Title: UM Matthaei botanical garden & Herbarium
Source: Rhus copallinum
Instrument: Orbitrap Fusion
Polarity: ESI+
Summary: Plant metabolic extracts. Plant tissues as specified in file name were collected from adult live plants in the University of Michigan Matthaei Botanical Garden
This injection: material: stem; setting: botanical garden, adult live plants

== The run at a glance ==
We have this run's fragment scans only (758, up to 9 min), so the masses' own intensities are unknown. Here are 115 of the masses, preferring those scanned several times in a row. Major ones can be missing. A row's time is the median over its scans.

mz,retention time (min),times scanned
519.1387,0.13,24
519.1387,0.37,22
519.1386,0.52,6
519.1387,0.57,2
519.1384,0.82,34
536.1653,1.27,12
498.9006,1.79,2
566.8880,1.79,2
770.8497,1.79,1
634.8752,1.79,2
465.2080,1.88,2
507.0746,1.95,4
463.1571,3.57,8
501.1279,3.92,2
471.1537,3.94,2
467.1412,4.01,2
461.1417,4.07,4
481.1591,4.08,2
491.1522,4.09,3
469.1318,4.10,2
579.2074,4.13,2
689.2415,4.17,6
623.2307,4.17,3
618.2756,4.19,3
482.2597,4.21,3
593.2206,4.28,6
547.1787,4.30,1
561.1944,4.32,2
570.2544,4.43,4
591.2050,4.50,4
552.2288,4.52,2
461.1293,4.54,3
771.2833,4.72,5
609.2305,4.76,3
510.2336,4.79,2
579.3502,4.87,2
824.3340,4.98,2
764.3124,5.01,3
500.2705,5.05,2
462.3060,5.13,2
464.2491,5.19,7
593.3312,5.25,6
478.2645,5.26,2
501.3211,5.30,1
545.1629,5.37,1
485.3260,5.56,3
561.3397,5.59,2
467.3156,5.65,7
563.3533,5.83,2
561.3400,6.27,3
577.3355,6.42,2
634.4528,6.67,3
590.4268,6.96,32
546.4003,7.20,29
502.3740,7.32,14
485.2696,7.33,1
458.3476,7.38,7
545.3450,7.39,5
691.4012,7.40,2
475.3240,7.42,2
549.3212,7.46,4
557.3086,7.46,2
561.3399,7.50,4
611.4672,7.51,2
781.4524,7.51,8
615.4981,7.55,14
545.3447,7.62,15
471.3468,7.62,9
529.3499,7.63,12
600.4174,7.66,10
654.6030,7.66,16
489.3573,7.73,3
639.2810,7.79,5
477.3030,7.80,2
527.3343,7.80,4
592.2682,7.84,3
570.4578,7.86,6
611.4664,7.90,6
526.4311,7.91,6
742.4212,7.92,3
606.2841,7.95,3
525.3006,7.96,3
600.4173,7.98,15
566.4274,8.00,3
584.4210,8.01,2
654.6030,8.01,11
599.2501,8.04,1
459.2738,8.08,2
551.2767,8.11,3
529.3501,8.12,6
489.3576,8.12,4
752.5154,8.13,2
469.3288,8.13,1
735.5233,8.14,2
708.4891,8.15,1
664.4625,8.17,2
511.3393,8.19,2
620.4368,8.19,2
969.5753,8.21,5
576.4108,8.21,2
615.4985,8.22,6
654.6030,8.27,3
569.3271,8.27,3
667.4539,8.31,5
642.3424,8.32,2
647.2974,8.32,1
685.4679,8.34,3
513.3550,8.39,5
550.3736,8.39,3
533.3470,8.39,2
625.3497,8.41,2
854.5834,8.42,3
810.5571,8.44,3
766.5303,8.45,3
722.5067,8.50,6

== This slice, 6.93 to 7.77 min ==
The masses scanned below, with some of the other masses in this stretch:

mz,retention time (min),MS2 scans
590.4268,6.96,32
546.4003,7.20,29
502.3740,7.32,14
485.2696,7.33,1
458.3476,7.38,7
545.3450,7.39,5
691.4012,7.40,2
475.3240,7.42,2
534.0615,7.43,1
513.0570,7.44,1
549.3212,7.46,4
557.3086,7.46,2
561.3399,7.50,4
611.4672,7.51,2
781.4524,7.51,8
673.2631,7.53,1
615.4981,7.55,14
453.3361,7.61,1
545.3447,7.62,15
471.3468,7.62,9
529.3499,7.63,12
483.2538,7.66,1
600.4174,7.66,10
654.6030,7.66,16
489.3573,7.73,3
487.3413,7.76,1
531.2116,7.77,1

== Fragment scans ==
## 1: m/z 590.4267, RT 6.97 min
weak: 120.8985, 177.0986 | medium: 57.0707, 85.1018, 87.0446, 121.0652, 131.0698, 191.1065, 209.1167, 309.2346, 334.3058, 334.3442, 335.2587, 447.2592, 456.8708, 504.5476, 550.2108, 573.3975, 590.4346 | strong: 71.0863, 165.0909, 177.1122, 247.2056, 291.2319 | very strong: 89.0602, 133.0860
Tentatively CCCCCCCCCc1ccc(OCCOCCOCCOCCOCCOCCOCCOCCO)cc1 or a related isomer (C31H56O9, [M+NH4]+). Class: Phenol ethers.
Possible structures for C31H56O9 [M+NH4]+ (probability): CCCCCCCCCc1ccc(OCCOCCOCCOCCOCCOCCOCCOCCO)cc1 (42%) | CCCCCCC(C)(C)c1ccc(OCCOCCOCCOCCOCCOCCOCCOCCO)cc1 (7%) | CCC(C)CCC(CC)c1ccc(OCCOCCOCCOCCOCCOCCOCCOCCO)cc1 (3%) | other (48%)

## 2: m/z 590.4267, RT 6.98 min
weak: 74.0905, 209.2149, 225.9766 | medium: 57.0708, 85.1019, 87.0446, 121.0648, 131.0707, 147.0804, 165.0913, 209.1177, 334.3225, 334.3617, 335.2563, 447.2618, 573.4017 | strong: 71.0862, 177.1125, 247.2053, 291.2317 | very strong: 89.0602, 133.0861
Assigned product ions: 573.4017 C31H57O9+, 291.2317 C19H31O2+, 247.2053 C17H27O+, 165.0913 C10H13O2+, 85.1019 C6H13+, 71.0862 C5H11+. Tentatively CCCCCCCCCc1ccc(OCCOCCOCCOCCOCCOCCOCCOCCO)cc1 or a related isomer (C31H56O9, [M+NH4]+).
Possible structures for C31H56O9 [M+NH4]+ (probability): CCCCCCCCCc1ccc(OCCOCCOCCOCCOCCOCCOCCOCCO)cc1 (42%) | CCCCCCC(C)(C)c1ccc(OCCOCCOCCOCCOCCOCCOCCOCCO)cc1 (7%) | CCC(C)CCC(CC)c1ccc(OCCOCCOCCOCCOCCOCCOCCOCCO)cc1 (3%) | other (48%)

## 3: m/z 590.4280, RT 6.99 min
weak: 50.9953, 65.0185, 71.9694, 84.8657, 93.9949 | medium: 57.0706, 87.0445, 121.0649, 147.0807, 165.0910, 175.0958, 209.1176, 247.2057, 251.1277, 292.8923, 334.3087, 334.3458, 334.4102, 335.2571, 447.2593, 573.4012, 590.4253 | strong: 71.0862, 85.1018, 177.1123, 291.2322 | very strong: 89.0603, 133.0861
Fragments: 291.2322 C19H31O2+, 165.0910 C10H13O2+, 85.1018 C6H13+, 71.0862 C5H11+. Tentatively CCCCCCCCCc1ccc(OCCOCCOCCOCCOCCOCCOCCOCCO)cc1 or a related isomer (C31H56O9, [M+NH4]+).
Possible structures for C31H56O9 [M+NH4]+ (probability): CCCCCCCCCc1ccc(OCCOCCOCCOCCOCCOCCOCCOCCO)cc1 (42%) | CCCCCCC(C)(C)c1ccc(OCCOCCOCCOCCOCCOCCOCCOCCO)cc1 (7%) | CCC(C)CCC(CC)c1ccc(OCCOCCOCCOCCOCCOCCOCCOCCO)cc1 (3%) | other (48%)

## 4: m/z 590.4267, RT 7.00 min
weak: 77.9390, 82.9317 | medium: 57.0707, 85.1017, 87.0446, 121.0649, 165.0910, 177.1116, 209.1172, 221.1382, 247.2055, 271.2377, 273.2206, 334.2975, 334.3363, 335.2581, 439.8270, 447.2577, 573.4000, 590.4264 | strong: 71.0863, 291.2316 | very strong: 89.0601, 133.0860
Fragment formulas: 291.2316 C19H31O2+, 85.1017 C6H13+, 71.0863 C5H11+. Tentatively CCCCCCCCCc1ccc(OCCOCCOCCOCCOCCOCCOCCOCCO)cc1 or a related isomer (C31H56O9, [M+NH4]+). Class: Phenol ethers.
Possible structures for C31H56O9 [M+NH4]+ (probability): CCCCCCCCCc1ccc(OCCOCCOCCOCCOCCOCCOCCOCCO)cc1 (42%) | CCCCCCC(C)(C)c1ccc(OCCOCCOCCOCCOCCOCCOCCOCCO)cc1 (7%) | CCC(C)CCC(CC)c1ccc(OCCOCCOCCOCCOCCOCCOCCOCCO)cc1 (3%) | other (48%)

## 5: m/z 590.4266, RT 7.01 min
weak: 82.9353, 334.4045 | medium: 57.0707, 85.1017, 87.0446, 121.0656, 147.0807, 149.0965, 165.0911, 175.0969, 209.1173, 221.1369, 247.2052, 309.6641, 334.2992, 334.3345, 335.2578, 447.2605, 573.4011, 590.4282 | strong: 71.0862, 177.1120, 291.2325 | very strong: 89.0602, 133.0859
Tentatively CCCCCCCCCc1ccc(OCCOCCOCCOCCOCCOCCOCCOCCO)cc1 or a related isomer (C31H56O9, [M+NH4]+).
Possible structures for C31H56O9 [M+NH4]+ (probability): CCCCCCCCCc1ccc(OCCOCCOCCOCCOCCOCCOCCOCCO)cc1 (30%) | CCCCCCC(C)(C)c1ccc(OCCOCCOCCOCCOCCOCCOCCOCCO)cc1 (20%) | other (50%)

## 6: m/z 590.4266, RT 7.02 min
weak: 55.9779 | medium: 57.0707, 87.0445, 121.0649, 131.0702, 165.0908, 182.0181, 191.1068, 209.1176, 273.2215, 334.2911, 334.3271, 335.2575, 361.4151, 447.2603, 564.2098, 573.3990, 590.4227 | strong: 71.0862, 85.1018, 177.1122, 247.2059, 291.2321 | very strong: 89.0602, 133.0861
Tentatively CCCCCCCCCc1ccc(OCCOCCOCCOCCOCCOCCOCCOCCO)cc1 or a related isomer (C31H56O9, [M+NH4]+). Class: Phenol ethers.
Possible structures for C31H56O9 [M+NH4]+ (probability): CCCCCCCCCc1ccc(OCCOCCOCCOCCOCCOCCOCCOCCO)cc1 (42%) | CCCCCCC(C)(C)c1ccc(OCCOCCOCCOCCOCCOCCOCCOCCO)cc1 (7%) | CCC(C)CCC(CC)c1ccc(OCCOCCOCCOCCOCCOCCOCCOCCO)cc1 (3%) | other (48%)

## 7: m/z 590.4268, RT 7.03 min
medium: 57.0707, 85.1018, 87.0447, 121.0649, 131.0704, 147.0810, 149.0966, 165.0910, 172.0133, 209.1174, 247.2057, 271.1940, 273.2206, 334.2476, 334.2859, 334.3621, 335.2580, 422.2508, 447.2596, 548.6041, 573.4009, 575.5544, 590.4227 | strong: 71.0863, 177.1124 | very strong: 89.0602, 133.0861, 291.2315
Tentatively CCCCCCCCCc1ccc(OCCOCCOCCOCCOCCOCCOCCOCCO)cc1 or a related isomer (C31H56O9, [M+NH4]+).
Possible structures for C31H56O9 [M+NH4]+ (probability): CCCCCCCCCc1ccc(OCCOCCOCCOCCOCCOCCOCCOCCO)cc1 (30%) | CCCCCCC(C)(C)c1ccc(OCCOCCOCCOCCOCCOCCOCCOCCO)cc1 (20%) | other (50%)

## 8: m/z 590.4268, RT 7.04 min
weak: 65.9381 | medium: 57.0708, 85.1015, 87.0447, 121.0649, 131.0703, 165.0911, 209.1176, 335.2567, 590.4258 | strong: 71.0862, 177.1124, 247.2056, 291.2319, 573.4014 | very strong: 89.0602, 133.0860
Assigned ions: 573.4014 C31H57O9+, 291.2319 C19H31O2+, 247.2056 C17H27O+, 71.0862 C5H11+. Tentatively CCCCCCCCCc1ccc(OCCOCCOCCOCCOCCOCCOCCOCCO)cc1 or a related isomer (C31H56O9, [M+NH4]+).
Possible structures for C31H56O9 [M+NH4]+ (probability): CCCCCCCCCc1ccc(OCCOCCOCCOCCOCCOCCOCCOCCO)cc1 (42%) | CCCCCCC(C)(C)c1ccc(OCCOCCOCCOCCOCCOCCOCCOCCO)cc1 (7%) | CCC(C)CCC(CC)c1ccc(OCCOCCOCCOCCOCCOCCOCCOCCO)cc1 (3%) | other (48%)

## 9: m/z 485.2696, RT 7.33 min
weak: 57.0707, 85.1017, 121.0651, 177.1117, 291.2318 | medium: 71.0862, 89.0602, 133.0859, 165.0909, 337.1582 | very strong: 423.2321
Small ions: 89.0602 C4H9O2+, 71.0862 C5H11+. Possible markers: 89.0602 (polyethylene glycol unit).

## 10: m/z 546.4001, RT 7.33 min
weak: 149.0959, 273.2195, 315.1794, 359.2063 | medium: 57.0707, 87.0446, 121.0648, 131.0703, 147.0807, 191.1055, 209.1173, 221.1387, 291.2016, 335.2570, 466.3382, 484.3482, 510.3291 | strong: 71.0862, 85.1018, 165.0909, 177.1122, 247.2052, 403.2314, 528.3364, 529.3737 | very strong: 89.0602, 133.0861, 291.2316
Tentatively CCCCCCCCCc1ccc(OCCOCCOCCOCCOCCOCCOCCO)cc1 or a related isomer (C29H52O8, [M+NH4]+).
Possible structures for C29H52O8 [M+NH4]+ (probability): CCCCCCCCCc1ccc(OCCOCCOCCOCCOCCOCCOCCO)cc1 (21%) | CCCCCCC(C)(C)c1ccc(OCCOCCOCCOCCOCCOCCOCCO)cc1 (18%) | other (61%)

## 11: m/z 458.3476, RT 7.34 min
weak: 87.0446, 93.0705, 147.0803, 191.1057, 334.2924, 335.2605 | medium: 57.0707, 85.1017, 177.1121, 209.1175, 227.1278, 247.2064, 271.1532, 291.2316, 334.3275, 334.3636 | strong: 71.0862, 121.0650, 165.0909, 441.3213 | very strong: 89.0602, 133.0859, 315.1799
Fragment formulas: 441.3213 C25H45O6+, 315.1799 C16H27O6+, 209.1175 C12H17O3+, 165.0909 C10H13O2+, 121.0650 C8H9O+, 71.0862 C5H11+. Likely formula C25H44O6 ([M+NH4]+, ion C25H48NO6+).
Possible structures for C25H44O6 [M+NH4]+ (probability): CCCCCCC(C)(C)c1ccc(OCCOCCOCCOCCOCCO)cc1 (28%) | CCCCCCCCCc1ccc(OCCOCCOCCOCCOCCO)cc1 (14%) | other (58%)

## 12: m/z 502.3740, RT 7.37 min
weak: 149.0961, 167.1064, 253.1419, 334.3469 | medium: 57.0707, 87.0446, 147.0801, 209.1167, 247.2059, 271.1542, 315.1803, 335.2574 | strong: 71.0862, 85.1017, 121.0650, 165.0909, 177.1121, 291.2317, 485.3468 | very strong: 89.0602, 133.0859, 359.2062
Assigned product ions: 359.2062 C18H31O7+, 165.0909 C10H13O2+, 71.0862 C5H11+. Likely formula C27H48O7 ([M+NH4]+, ion C27H52NO7+). Class: Benzene and substituted derivatives.
Possible structures for C27H48O7 [M+NH4]+ (probability): CCCCCCC(C)(C)c1ccc(OCCOCCOCCOCCOCCOCCO)cc1 (21%) | CCCCCCCCCc1ccc(OCCOCCOCCOCCOCCOCCO)cc1 (14%) | other (65%)

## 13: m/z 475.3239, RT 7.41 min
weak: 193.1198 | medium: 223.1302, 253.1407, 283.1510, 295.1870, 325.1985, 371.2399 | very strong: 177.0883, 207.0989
Unassigned.

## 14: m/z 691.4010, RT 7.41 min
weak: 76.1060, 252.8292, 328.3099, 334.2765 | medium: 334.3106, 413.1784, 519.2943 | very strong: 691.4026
Ion formula probably C36H60NaO11+. This scan alone may not settle the call.

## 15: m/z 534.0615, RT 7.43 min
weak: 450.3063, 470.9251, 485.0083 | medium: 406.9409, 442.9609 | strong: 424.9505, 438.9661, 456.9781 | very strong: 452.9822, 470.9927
Reads as inorganic or metal-containing ion.

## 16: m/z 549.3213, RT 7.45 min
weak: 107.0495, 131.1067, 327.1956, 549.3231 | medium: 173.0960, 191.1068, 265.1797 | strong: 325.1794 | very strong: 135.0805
Ion formula probably C34H45O6+.

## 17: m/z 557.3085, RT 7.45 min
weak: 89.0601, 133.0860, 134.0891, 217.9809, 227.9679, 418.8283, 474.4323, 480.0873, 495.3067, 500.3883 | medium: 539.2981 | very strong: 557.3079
Fragments: 539.2981 C30H44NaO7+, 495.3067 C29H44NaO5+. Likely formula C30H46O8 ([M+Na]+, ion C30H46NaO8+).

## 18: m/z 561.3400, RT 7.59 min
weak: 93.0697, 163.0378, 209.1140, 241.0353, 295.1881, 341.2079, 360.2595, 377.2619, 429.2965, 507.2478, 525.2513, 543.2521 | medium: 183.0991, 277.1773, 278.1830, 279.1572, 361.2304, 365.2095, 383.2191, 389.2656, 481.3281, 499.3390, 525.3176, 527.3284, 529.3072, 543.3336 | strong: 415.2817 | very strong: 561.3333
Mass differences fit 2 H2O to 525.3176, C6H10O4 to 415.2817. Small ions: 93.0697 C7H9+.

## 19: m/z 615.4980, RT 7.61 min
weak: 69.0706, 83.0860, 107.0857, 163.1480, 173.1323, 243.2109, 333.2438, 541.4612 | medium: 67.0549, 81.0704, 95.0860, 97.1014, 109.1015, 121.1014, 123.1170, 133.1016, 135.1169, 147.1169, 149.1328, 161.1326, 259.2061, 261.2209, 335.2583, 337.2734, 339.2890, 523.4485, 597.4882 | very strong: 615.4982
Likely formula C39H66O5 ([M+H]+, ion C39H67O5+).

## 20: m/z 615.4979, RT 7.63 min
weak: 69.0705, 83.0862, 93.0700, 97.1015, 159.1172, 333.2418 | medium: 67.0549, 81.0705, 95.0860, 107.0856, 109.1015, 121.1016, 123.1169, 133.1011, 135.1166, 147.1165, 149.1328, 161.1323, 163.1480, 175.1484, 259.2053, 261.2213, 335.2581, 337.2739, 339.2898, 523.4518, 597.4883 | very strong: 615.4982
Fragment formulas: 337.2739 C21H37O3+, 335.2581 C21H35O3+, 261.2213 C18H29O+, 109.1015 C8H13+, 95.0860 C7H11+, 81.0705 C6H9+. Likely formula C39H66O5 ([M+H]+, ion C39H67O5+).

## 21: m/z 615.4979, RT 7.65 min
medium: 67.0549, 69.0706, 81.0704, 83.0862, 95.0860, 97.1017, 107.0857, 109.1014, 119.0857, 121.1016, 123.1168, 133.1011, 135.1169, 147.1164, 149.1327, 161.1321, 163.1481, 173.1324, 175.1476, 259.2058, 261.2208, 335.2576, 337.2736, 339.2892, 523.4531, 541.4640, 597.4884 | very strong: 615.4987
Assigned product ions: 337.2736 C21H37O3+, 335.2576 C21H35O3+, 81.0704 C6H9+. Likely formula C39H66O5 ([M+H]+, ion C39H67O5+). Class: Glycerolipids.

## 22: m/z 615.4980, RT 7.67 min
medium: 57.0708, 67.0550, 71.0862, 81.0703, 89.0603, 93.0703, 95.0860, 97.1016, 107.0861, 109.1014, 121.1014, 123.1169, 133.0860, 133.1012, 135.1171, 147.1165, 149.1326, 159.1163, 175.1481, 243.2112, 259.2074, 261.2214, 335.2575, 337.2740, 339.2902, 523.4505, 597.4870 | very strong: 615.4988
Likely formula C39H66O5 ([M+H]+, ion C39H67O5+).

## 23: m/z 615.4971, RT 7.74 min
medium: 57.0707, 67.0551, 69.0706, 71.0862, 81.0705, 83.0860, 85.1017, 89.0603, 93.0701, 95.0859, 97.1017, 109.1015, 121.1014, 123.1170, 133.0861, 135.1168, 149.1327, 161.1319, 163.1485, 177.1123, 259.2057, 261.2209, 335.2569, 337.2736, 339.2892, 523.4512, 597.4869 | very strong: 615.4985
Likely formula C39H66O5 ([M+H]+, ion C39H67O5+). Class: Glycerolipids. This scan alone may not settle the call.

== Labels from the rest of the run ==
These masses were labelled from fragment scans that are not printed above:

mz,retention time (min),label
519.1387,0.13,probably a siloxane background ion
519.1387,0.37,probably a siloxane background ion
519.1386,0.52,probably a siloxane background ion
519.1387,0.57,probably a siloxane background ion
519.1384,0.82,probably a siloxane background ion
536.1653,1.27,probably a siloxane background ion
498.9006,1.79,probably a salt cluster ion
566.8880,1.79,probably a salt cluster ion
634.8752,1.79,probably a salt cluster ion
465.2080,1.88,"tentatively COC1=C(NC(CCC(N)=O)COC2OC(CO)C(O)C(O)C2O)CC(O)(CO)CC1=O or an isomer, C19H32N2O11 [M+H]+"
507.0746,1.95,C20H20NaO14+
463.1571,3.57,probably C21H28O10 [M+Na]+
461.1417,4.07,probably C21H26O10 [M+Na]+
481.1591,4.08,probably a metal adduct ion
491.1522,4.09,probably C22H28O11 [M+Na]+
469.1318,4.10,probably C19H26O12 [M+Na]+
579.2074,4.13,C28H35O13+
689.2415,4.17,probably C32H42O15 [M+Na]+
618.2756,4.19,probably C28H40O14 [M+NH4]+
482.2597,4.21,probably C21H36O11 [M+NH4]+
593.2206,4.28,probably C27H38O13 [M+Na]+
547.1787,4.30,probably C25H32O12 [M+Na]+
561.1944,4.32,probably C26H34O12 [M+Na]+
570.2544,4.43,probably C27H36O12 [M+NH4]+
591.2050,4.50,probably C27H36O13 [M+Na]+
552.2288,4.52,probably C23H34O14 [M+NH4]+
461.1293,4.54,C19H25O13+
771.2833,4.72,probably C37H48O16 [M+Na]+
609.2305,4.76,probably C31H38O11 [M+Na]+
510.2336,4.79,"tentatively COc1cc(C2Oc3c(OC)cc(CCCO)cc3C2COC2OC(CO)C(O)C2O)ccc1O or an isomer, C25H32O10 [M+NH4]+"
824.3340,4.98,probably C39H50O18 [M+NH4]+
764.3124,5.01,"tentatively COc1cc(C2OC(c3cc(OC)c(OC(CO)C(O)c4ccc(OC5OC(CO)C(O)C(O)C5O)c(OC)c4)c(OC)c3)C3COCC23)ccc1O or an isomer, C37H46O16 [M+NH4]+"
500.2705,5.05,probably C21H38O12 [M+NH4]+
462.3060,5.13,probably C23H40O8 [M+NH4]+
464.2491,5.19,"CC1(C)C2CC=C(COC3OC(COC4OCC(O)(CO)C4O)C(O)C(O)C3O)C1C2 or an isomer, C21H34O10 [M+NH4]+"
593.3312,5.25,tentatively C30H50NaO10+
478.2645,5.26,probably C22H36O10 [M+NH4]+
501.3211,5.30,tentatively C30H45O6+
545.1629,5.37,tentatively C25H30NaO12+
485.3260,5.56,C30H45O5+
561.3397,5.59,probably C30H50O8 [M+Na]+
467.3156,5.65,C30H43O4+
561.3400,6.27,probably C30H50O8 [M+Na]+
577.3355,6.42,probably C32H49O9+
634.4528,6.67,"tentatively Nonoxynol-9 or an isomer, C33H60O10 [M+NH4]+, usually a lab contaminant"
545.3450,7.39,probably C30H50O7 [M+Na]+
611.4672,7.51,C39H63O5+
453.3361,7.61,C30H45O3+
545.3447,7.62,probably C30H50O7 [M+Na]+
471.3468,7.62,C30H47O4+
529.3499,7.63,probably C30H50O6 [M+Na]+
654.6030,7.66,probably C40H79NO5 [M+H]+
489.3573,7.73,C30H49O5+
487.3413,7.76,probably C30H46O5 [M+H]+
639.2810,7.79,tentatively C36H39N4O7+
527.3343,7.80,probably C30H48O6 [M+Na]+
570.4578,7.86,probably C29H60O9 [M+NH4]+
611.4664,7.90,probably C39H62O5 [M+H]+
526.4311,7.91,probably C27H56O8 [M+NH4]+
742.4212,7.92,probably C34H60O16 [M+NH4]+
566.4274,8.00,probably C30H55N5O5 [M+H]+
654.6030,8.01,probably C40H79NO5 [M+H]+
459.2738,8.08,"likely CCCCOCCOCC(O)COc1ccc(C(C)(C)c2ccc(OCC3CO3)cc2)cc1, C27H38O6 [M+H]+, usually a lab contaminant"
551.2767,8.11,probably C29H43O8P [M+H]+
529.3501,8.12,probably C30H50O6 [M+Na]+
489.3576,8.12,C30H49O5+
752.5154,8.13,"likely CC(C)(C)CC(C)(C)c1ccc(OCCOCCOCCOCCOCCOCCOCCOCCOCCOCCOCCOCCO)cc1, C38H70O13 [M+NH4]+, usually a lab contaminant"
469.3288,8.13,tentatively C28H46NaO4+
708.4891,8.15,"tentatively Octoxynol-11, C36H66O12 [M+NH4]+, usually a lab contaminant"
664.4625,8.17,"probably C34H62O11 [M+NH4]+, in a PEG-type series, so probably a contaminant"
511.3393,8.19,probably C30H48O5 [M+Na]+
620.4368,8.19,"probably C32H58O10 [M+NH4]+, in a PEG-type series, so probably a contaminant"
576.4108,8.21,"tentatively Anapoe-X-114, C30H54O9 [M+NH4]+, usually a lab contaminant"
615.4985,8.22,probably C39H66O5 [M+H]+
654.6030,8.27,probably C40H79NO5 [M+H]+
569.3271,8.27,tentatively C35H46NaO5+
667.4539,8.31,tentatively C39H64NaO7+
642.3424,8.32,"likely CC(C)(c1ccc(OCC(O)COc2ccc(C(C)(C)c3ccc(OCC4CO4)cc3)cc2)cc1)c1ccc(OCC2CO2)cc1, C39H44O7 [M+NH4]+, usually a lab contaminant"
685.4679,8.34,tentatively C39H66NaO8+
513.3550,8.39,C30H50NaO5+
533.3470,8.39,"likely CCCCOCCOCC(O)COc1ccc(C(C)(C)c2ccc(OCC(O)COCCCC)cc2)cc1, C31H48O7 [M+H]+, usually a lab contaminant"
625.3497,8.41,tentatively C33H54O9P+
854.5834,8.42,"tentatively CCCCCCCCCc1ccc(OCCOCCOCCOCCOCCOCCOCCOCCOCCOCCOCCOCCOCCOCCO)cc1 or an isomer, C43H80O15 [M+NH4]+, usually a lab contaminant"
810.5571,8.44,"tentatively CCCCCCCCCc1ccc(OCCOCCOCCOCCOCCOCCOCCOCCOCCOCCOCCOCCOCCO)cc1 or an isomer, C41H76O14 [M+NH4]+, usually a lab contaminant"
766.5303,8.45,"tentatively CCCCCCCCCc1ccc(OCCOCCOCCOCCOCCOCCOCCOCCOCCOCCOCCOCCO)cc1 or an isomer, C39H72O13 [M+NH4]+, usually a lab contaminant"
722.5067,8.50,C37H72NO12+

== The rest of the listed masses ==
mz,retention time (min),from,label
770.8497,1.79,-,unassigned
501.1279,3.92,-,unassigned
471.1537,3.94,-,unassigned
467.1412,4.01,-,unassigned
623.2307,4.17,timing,probably [M+Na]+ of the molecule that gives 618.2756 (C28H40O14)
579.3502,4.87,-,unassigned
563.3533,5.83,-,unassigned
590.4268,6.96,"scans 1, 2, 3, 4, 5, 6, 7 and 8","tentatively CCCCCCCCCc1ccc(OCCOCCOCCOCCOCCOCCOCCOCCO)cc1 or an isomer, C31H56O9 [M+NH4]+, usually a lab contaminant"
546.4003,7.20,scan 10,"tentatively CCCCCCCCCc1ccc(OCCOCCOCCOCCOCCOCCOCCO)cc1 or an isomer, C29H52O8 [M+NH4]+, usually a lab contaminant"
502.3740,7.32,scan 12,"probably C27H48O7 [M+NH4]+, in a PEG-type series, so probably a contaminant"
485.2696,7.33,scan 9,unassigned
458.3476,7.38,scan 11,"probably C25H44O6 [M+NH4]+, in a PEG-type series, so probably a contaminant"
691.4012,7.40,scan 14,tentatively C36H60NaO11+
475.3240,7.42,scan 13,unassigned
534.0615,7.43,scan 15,probably an inorganic or metal-containing ion
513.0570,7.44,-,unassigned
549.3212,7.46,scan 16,tentatively C34H45O6+
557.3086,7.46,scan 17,probably C30H46O8 [M+Na]+
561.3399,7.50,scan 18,unassigned
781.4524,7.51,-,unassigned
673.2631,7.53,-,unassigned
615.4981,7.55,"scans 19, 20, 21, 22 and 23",probably C39H66O5 [M+H]+
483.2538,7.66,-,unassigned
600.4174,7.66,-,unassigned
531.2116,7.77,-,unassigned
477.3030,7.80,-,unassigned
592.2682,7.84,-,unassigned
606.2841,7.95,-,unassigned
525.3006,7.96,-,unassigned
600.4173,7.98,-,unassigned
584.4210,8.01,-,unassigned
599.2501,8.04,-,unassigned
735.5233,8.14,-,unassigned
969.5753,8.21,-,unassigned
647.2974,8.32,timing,"probably [M+Na]+ of the molecule that gives 642.3424 (C39H44O7), usually a lab contaminant"
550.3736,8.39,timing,"probably [M+NH4]+ of the molecule that gives 533.3470 (C31H48O7), usually a lab contaminant"

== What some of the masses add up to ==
- At 4.19 min, 2 masses probably come from one molecule, C28H40O14: 618.2756 [M+NH4]+ and 623.2307 [M+Na]+.
- At 8.32 min, 2 masses probably come from one molecule, likely CC(C)(c1ccc(OCC(O)COc2ccc(C(C)(C)c3ccc(OCC4CO4)cc3)cc2)cc1)c1ccc(OCC2CO2)cc1 (C39H44O7), usually a lab contaminant: 642.3424 [M+NH4]+ and 647.2974 [M+Na]+.
- At 8.39 min, 2 masses probably come from one molecule, likely CCCCOCCOCC(O)COc1ccc(C(C)(C)c2ccc(OCC(O)COCCCC)cc2)cc1 (C31H48O7), usually a lab contaminant: 533.3470 [M+H]+ and 550.3736 [M+NH4]+.